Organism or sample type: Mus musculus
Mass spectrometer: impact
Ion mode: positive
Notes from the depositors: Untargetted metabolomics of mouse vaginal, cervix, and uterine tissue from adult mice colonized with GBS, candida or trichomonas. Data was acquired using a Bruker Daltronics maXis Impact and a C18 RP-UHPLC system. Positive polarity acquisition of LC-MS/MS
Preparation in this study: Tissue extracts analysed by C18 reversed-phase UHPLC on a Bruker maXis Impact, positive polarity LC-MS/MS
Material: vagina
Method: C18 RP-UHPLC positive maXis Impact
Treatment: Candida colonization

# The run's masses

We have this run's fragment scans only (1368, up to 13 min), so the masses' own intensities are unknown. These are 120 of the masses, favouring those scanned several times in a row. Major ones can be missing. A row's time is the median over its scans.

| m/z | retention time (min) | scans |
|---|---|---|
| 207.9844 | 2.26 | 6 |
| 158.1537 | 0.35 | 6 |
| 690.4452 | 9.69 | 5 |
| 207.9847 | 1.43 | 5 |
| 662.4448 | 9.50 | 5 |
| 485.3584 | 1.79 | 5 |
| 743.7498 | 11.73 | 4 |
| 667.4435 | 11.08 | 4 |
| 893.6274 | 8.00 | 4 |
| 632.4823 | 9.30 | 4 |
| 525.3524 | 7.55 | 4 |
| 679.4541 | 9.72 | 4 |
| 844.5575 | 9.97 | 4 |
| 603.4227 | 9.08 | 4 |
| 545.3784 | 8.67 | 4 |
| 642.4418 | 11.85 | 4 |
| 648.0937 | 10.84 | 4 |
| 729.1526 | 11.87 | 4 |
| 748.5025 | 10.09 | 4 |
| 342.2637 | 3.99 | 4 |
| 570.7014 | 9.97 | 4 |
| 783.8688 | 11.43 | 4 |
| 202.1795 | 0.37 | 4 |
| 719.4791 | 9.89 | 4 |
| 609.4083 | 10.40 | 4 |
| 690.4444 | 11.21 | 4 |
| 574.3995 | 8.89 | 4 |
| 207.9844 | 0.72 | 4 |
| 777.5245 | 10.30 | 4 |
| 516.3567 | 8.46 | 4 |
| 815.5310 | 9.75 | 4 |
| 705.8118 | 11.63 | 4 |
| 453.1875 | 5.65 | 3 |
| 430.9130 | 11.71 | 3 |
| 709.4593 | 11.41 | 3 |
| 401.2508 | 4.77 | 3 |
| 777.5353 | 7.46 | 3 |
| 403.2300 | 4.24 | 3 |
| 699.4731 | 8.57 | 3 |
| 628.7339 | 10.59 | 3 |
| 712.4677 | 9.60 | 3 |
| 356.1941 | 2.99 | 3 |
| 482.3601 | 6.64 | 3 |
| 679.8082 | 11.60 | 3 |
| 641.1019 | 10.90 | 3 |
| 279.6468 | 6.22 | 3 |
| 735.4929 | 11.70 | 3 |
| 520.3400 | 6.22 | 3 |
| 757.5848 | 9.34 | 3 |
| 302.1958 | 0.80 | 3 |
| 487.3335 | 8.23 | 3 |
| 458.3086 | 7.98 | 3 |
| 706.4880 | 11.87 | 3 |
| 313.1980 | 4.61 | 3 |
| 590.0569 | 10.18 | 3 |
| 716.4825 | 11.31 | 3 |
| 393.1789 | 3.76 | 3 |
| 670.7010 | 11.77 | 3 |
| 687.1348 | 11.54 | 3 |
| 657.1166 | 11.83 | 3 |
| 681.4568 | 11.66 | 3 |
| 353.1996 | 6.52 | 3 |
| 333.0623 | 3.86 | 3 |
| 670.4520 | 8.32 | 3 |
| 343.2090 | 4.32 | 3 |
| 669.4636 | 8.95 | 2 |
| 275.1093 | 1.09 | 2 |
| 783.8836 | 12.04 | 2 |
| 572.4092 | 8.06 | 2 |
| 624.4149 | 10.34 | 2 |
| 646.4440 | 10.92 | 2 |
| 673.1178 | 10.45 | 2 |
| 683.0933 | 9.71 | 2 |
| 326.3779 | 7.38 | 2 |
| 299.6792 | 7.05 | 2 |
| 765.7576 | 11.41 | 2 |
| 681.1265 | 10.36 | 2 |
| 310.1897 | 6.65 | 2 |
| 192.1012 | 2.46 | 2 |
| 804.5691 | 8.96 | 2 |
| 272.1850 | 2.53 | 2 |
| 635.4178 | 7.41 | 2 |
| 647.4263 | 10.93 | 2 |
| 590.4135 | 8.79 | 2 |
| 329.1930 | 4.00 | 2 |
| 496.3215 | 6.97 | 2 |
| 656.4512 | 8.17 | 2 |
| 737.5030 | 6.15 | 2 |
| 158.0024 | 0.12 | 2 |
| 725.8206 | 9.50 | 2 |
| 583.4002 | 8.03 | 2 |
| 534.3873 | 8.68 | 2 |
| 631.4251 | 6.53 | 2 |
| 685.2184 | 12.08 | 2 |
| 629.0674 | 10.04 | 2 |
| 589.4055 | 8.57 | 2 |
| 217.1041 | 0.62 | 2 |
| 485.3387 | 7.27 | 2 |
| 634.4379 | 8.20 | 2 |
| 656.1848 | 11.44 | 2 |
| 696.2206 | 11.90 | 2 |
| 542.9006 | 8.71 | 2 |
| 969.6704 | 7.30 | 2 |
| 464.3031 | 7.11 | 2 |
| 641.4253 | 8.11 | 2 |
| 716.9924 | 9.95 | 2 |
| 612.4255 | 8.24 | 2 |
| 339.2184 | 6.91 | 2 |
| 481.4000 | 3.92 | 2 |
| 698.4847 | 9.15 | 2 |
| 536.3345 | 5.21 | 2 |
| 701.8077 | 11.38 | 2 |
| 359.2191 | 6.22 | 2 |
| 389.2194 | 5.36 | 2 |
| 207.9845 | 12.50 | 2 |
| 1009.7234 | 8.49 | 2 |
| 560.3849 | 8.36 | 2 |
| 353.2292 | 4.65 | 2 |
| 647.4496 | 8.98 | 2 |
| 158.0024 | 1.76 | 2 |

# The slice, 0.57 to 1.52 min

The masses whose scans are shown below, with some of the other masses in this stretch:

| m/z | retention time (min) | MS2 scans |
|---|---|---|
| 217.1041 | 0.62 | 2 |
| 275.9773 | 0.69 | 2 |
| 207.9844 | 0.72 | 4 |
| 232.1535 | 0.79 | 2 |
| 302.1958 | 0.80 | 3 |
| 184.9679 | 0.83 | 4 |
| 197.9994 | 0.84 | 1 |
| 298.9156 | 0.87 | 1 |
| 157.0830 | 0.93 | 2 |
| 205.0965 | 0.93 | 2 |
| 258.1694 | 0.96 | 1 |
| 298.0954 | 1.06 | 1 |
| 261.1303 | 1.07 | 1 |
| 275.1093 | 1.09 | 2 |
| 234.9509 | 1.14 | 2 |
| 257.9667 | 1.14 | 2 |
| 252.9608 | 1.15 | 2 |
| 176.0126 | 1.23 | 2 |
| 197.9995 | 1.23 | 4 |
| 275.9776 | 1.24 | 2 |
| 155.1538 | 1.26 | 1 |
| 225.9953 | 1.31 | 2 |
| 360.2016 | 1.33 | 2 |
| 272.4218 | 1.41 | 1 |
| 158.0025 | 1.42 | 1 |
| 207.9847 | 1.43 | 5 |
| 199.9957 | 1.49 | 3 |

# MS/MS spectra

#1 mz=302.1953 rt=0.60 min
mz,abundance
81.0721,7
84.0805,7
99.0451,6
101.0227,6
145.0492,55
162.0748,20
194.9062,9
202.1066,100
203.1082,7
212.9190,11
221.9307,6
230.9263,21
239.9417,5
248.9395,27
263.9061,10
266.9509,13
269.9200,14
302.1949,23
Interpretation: [M+H]+ of C15H27NO5; best candidate, uncertain: CC1(C)CC(O)CC(C)(C)N1CCOC(=O)CCC(=O)O. Estimated probability 0.50.
Structure candidates for C15H27NO5 [M+H]+, most likely first: CC1(C)CC(O)CC(C)(C)N1CCOC(=O)CCC(=O)O: 50%; CC1(C)CC(O)CC(C)(C)N1CCOC(=O)CCOC=O: 5%; COC(=O)CCC(=O)OCN1C(C)(C)CC(O)CC1(C)C: 3%; other: 42%
Peaks: 84.0805 = C5H10N+; 99.0451 = C5H7O2+; 101.0227 = C4H5O3+; 145.0492 = C6H9O4+; 162.0748 = C6H12NO4+; 202.1066 = C9H16NO4+; 302.1949 = C15H28NO5+ precursor

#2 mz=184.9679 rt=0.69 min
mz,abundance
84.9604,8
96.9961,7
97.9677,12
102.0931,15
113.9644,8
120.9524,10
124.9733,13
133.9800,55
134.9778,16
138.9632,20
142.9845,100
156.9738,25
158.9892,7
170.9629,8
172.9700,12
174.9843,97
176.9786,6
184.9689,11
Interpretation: Reads as inorganic or metal-containing ion. Estimated probability 0.80.

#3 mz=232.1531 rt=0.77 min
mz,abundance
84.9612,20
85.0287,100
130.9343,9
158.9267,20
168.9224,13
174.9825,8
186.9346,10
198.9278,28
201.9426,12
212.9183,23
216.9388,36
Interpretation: The ion is C11H22NO4+. Much of the strong signal is not assigned to this ion.

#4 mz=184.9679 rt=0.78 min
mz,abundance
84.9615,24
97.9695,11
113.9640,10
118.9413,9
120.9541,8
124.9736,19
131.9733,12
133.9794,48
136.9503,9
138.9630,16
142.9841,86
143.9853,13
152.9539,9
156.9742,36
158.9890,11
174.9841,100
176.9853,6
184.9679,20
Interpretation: Reads as inorganic or metal-containing ion. Estimated probability 0.80.

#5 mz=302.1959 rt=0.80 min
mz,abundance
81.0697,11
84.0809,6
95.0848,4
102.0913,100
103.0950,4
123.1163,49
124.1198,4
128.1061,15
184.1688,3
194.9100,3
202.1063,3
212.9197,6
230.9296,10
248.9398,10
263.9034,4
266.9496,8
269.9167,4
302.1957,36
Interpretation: [M+H]+ of C15H27NO5; best candidate, uncertain: CC1(C)CC(OC(=O)CCC(=O)O)CC(C)(C)N1CCO. Estimated probability 0.63.
Structure candidates for C15H27NO5 [M+H]+, most likely first: CC1(C)CC(OC(=O)CCC(=O)O)CC(C)(C)N1CCO: 63%; CC1(C)CC(O)CC(C)(C)N1CCOC(=O)CCC(=O)O: 5%; CCON1C(C)(C)CC(OC(=O)CCC(=O)O)CC1(C)C: 4%; CC(O)N1C(C)(C)CC(OC(=O)CCC(=O)O)CC1(C)C: 3%; other: 25%
Peaks: 81.0697 = C6H9+; 84.0809 = C5H10N+; 95.0848 = C7H11+; 102.0913 = C5H12NO+; 123.1163 = C9H15+; 128.1061 = C7H14NO+; 302.1957 = C15H28NO5+ precursor

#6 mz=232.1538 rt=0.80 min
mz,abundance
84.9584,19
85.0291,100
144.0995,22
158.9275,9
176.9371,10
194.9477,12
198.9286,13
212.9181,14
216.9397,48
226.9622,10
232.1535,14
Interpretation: The ion is C11H22NO4+. Much of the strong signal is not assigned to this ion.

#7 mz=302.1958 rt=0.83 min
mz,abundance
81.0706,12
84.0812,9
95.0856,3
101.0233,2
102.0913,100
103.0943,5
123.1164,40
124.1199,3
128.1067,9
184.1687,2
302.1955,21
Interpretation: [M+H]+ of C15H27NO5; best candidate, uncertain: CC1(C)CC(OC(=O)CCC(=O)O)CC(C)(C)N1CCO. Estimated probability 0.66.
Structure candidates for C15H27NO5 [M+H]+, most likely first: CC1(C)CC(OC(=O)CCC(=O)O)CC(C)(C)N1CCO: 66%; CC1(C)CC(O)CC(C)(C)N1CCOC(=O)CCC(=O)O: 5%; CCON1C(C)(C)CC(OC(=O)CCC(=O)O)CC1(C)C: 4%; CC(O)N1C(C)(C)CC(OC(=O)CCC(=O)O)CC1(C)C: 3%; other: 22%
Peaks: 81.0706 = C6H9+; 84.0812 = C5H10N+; 102.0913 = C5H12NO+; 123.1164 = C9H15+; 128.1067 = C7H14NO+; 302.1955 = C15H28NO5+ precursor

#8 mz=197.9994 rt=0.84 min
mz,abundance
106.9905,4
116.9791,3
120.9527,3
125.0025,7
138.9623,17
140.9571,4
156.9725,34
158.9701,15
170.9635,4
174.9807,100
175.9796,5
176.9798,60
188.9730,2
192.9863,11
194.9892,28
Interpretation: Reads as inorganic or metal-containing ion. Estimated probability 0.80.

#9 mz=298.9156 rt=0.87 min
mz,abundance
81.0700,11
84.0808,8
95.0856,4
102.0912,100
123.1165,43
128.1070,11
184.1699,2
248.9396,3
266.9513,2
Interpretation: Small ions: 84.0808 C5H10N+, 81.0700 C6H9+. Formula: undetermined. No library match.

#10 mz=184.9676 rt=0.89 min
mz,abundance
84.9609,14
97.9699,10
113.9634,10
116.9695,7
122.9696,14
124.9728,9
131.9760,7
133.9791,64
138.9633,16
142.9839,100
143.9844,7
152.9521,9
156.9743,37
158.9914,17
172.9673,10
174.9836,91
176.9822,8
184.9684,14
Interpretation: Reads as inorganic or metal-containing ion. Estimated probability 0.80.

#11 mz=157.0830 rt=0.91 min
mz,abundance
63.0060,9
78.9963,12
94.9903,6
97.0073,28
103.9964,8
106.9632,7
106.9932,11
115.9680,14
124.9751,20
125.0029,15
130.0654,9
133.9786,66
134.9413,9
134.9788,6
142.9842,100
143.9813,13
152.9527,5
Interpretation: Tentative composition C6H14NaO3+. The call may need more than this one scan. Much of the strong signal is not assigned to this ion.

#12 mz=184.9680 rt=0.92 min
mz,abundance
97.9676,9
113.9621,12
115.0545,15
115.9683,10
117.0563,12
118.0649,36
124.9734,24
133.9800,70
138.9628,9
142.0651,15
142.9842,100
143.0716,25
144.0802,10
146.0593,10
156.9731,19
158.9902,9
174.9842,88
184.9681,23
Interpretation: Reads as inorganic or metal-containing ion. This scan alone may not settle the call. Estimated probability 0.78.

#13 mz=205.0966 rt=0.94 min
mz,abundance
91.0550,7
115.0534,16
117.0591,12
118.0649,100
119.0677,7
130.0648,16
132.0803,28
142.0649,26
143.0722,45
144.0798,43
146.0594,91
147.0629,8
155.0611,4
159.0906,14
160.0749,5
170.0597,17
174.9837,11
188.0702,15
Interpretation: [M+H]+, C11H12N2O2, c12ccccc1[nH]cc2CC(N)C(=O)O, Tryptophan [level 2]. Belongs to Organoheterocyclic compounds > Indoles and derivatives.
Peaks: 91.0550 = C7H7+; 115.0534 = C9H7+ loss of C2H6N2O2; 118.0649 = C8H8N+ from *c1c[nH]c2ccccc12; 130.0648 = C9H8N+ indolylmethyl (quinolinium); 132.0803 = C9H10N+ from *Cc1c[nH]c2ccccc12; 142.0649 = C10H8N+ loss of CH5NO2; 144.0798 = C10H10N+ loss of CH3NO2; 146.0594 = C9H8NO+ loss of C2H5NO; 159.0906 = C10H11N2+ tryptophan immonium; 170.0597 = C11H8NO+ loss of H2O + NH3; 188.0702 = C11H10NO2+ loss of NH3

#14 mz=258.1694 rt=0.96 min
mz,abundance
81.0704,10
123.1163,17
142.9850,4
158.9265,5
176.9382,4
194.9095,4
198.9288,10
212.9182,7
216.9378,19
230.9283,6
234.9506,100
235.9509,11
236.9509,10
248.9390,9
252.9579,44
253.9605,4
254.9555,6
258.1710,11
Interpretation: Tentative composition C13H24NO4+. The call may need more than this one scan. Much of the strong signal is not assigned to this ion.

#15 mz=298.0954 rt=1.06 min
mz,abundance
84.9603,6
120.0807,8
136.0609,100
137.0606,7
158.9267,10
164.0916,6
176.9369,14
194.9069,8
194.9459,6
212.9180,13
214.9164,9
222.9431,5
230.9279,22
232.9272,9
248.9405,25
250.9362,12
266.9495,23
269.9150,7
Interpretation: The ion is C11H16N5O3S+. This scan alone may not settle the call. Much of the strong signal is not assigned to this ion.

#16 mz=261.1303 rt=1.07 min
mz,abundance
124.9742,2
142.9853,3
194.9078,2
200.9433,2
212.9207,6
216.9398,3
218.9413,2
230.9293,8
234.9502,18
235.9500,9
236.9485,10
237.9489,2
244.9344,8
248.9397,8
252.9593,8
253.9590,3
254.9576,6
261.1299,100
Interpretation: Reads as inorganic or metal-containing ion. Estimated probability 0.80.

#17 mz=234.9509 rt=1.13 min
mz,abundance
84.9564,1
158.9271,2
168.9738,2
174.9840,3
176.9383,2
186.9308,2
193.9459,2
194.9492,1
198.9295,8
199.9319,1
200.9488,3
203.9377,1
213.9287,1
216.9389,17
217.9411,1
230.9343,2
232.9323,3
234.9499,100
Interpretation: Reads as inorganic or metal-containing ion. Estimated probability 0.80.

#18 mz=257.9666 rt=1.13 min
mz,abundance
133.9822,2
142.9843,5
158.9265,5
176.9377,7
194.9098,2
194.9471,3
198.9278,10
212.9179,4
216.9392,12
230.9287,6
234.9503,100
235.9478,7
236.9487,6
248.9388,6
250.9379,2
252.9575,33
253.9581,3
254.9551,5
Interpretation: Reads as inorganic or metal-containing ion. Estimated probability 0.80.

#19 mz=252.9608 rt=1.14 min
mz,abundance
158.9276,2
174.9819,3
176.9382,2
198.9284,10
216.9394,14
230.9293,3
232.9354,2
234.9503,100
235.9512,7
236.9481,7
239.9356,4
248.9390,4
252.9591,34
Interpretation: Reads as inorganic or metal-containing ion. Estimated probability 0.80.

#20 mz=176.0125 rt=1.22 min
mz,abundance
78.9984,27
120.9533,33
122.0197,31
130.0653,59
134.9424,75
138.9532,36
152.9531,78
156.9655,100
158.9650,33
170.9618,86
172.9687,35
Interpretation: Reads as inorganic or metal-containing ion. Estimated probability 0.80.

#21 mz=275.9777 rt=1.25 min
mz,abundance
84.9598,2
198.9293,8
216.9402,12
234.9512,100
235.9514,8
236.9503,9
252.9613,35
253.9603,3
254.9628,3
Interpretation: Reads as inorganic or metal-containing ion. Estimated probability 0.80.

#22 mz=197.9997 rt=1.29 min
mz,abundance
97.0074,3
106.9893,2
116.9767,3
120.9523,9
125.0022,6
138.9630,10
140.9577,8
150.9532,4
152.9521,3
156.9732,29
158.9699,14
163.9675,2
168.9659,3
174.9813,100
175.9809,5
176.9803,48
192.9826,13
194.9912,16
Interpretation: Reads as inorganic or metal-containing ion. Estimated probability 0.80.

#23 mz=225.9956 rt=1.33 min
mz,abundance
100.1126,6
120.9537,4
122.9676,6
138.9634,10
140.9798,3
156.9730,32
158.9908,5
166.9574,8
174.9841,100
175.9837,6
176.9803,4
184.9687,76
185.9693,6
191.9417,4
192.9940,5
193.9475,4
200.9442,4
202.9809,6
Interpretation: Reads as inorganic or metal-containing ion. Estimated probability 0.80.

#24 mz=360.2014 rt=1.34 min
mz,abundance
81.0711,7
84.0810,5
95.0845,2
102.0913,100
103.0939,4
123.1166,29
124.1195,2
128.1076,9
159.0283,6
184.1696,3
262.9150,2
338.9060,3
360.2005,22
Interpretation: Ion C17H30NO7+, likely [M+H]+ of C17H29NO7; structure open. Estimated probability 0.90.
Structure candidates for C17H29NO7 [M+H]+, most likely first: CC1(C)CC(OC(=O)CC(CC(=O)O)C(=O)O)CC(C)(C)N1CCO (in silico): 13%; other: 87%
Peaks: 81.0711 = C6H9+; 84.0810 = C5H10N+; 102.0913 = C5H12NO+; 123.1166 = C9H15+; 128.1076 = C7H14NO+; 159.0283 = C6H7O5+; 360.2005 = C17H30NO7+ precursor

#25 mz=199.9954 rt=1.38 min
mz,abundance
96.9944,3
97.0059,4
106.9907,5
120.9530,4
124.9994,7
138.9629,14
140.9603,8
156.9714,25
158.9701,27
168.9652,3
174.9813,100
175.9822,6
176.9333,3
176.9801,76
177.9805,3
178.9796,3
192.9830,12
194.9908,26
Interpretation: Reads as inorganic or metal-containing ion. Estimated probability 0.80.

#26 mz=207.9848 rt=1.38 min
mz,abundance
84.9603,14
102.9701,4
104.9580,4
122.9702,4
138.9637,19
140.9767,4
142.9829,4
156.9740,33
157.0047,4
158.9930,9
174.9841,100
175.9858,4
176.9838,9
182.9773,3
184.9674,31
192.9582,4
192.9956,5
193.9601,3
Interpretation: Reads as inorganic or metal-containing ion. Estimated probability 0.80.

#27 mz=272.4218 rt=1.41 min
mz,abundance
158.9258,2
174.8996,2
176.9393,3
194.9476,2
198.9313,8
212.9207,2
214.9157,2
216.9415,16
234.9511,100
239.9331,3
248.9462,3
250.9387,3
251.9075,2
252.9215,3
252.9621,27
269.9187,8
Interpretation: Reads as inorganic or metal-containing ion. Estimated probability 0.80.

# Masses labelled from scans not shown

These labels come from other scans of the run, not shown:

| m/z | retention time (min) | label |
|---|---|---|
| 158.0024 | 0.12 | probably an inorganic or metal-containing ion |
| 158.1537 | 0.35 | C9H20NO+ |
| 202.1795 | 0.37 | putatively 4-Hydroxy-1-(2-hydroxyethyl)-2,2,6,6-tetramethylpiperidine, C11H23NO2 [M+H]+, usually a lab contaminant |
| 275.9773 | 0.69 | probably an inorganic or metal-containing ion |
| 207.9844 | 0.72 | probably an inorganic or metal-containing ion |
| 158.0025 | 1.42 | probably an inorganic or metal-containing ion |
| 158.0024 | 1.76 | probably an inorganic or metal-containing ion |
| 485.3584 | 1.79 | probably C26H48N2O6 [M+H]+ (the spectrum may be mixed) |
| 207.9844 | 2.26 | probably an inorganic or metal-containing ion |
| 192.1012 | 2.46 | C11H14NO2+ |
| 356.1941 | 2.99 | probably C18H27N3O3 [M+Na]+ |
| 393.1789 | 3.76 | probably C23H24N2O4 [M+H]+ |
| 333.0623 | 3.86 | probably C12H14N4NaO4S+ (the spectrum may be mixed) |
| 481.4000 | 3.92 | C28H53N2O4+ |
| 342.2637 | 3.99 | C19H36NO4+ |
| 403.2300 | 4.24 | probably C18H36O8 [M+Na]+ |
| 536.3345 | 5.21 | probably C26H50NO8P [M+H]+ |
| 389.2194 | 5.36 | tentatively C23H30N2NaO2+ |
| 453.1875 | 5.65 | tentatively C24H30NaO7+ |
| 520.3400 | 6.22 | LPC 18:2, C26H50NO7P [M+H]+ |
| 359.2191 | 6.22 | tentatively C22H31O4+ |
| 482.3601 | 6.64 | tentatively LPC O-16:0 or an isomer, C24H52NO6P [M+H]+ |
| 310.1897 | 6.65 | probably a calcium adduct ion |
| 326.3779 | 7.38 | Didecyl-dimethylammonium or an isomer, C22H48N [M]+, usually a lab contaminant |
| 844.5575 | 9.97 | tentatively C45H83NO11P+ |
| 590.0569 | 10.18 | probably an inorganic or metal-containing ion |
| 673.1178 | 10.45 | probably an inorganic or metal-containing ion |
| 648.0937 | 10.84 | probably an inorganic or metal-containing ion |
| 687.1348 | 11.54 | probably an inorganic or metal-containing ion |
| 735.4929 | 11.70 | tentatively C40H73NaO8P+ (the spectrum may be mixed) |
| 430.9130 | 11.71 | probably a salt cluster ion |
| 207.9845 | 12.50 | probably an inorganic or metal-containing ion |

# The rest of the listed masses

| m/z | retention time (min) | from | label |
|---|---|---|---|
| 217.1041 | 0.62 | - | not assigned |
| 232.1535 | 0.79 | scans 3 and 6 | probably C11H22NO4+ (the spectrum may be mixed) |
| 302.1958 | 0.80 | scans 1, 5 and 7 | tentatively CC1(C)CC(O)CC(C)(C)N1CCOC(=O)CCC(=O)O, C15H27NO5 [M+H]+, usually a lab contaminant |
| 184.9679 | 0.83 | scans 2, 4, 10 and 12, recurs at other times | probably an inorganic or metal-containing ion (perhaps background, or a peak's tail) |
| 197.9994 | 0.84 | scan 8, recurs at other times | probably an inorganic or metal-containing ion (perhaps background, or a peak's tail) |
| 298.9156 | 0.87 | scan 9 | not assigned |
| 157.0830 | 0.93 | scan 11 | tentatively C6H14NaO3+ (the spectrum may be mixed) |
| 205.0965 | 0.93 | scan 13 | putatively Tryptophan, C11H12N2O2 [M+H]+ |
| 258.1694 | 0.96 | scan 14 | tentatively C13H24NO4+ (the spectrum may be mixed) |
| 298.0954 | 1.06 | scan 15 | probably C11H16N5O3S+ (the spectrum may be mixed) |
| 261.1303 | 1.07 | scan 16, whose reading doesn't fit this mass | not assigned |
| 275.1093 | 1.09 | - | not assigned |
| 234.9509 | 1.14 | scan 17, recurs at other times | probably an inorganic or metal-containing ion (perhaps background, or a peak's tail) |
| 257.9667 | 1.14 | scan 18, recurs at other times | probably an inorganic or metal-containing ion (perhaps background, or a peak's tail) |
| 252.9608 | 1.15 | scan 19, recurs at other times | probably an inorganic or metal-containing ion (perhaps background, or a peak's tail) |
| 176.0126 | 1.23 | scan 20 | probably an inorganic or metal-containing ion |
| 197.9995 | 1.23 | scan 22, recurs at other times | probably an inorganic or metal-containing ion (perhaps background, or a peak's tail) |
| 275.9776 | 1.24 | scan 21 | probably an inorganic or metal-containing ion |
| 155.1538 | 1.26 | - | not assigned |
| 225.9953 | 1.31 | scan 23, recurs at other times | probably an inorganic or metal-containing ion (perhaps background, or a peak's tail) |
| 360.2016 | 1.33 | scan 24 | probably C17H29NO7 [M+H]+ |
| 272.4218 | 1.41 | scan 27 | probably an inorganic or metal-containing ion |
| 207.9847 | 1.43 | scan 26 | probably an inorganic or metal-containing ion |
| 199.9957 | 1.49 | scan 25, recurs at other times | probably an inorganic or metal-containing ion (perhaps background, or a peak's tail) |
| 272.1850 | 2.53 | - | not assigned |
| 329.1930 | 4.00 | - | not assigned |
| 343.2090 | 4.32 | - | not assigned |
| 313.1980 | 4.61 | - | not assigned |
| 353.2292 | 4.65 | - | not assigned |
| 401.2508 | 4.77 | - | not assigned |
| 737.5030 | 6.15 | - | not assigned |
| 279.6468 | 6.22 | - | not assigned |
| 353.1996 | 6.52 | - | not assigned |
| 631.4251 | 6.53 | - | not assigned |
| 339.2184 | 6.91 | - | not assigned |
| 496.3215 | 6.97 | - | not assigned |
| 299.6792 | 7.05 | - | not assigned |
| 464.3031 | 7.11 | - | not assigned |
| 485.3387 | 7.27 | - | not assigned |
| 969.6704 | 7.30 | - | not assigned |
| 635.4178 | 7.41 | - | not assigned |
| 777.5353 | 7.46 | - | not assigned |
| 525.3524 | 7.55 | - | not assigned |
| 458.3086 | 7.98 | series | probably an ethoxylated polymer, one of a series 44.026 Da apart in neutral mass |
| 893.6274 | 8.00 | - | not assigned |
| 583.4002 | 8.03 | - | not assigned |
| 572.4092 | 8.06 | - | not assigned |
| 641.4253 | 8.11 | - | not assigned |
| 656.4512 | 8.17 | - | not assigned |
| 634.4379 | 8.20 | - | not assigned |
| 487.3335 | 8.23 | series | probably an ethoxylated polymer, one of a series 44.026 Da apart in neutral mass |
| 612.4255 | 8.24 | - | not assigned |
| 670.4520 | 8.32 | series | probably an ethoxylated polymer, one of a series 44.026 Da apart in neutral mass |
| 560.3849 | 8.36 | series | probably an ethoxylated polymer, one of a series 44.026 Da apart in neutral mass |
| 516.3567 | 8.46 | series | probably an ethoxylated polymer, one of a series 44.026 Da apart in neutral mass |
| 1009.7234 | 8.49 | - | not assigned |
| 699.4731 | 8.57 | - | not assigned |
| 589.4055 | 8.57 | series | probably an ethoxylated polymer, one of a series 44.026 Da apart in neutral mass |
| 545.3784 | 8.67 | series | probably an ethoxylated polymer, one of a series 44.026 Da apart in neutral mass |
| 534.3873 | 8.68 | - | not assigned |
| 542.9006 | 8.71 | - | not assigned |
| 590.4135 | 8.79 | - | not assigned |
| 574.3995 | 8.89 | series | probably an ethoxylated polymer, one of a series 44.026 Da apart in neutral mass |
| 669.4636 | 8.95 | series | probably an ethoxylated polymer, one of a series 44.026 Da apart in neutral mass |
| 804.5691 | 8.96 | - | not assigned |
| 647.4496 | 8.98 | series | probably an ethoxylated polymer, one of a series 44.026 Da apart in neutral mass |
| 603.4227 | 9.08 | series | probably an ethoxylated polymer, one of a series 44.026 Da apart in neutral mass |
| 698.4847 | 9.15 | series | probably an ethoxylated polymer, one of a series 44.026 Da apart in neutral mass |
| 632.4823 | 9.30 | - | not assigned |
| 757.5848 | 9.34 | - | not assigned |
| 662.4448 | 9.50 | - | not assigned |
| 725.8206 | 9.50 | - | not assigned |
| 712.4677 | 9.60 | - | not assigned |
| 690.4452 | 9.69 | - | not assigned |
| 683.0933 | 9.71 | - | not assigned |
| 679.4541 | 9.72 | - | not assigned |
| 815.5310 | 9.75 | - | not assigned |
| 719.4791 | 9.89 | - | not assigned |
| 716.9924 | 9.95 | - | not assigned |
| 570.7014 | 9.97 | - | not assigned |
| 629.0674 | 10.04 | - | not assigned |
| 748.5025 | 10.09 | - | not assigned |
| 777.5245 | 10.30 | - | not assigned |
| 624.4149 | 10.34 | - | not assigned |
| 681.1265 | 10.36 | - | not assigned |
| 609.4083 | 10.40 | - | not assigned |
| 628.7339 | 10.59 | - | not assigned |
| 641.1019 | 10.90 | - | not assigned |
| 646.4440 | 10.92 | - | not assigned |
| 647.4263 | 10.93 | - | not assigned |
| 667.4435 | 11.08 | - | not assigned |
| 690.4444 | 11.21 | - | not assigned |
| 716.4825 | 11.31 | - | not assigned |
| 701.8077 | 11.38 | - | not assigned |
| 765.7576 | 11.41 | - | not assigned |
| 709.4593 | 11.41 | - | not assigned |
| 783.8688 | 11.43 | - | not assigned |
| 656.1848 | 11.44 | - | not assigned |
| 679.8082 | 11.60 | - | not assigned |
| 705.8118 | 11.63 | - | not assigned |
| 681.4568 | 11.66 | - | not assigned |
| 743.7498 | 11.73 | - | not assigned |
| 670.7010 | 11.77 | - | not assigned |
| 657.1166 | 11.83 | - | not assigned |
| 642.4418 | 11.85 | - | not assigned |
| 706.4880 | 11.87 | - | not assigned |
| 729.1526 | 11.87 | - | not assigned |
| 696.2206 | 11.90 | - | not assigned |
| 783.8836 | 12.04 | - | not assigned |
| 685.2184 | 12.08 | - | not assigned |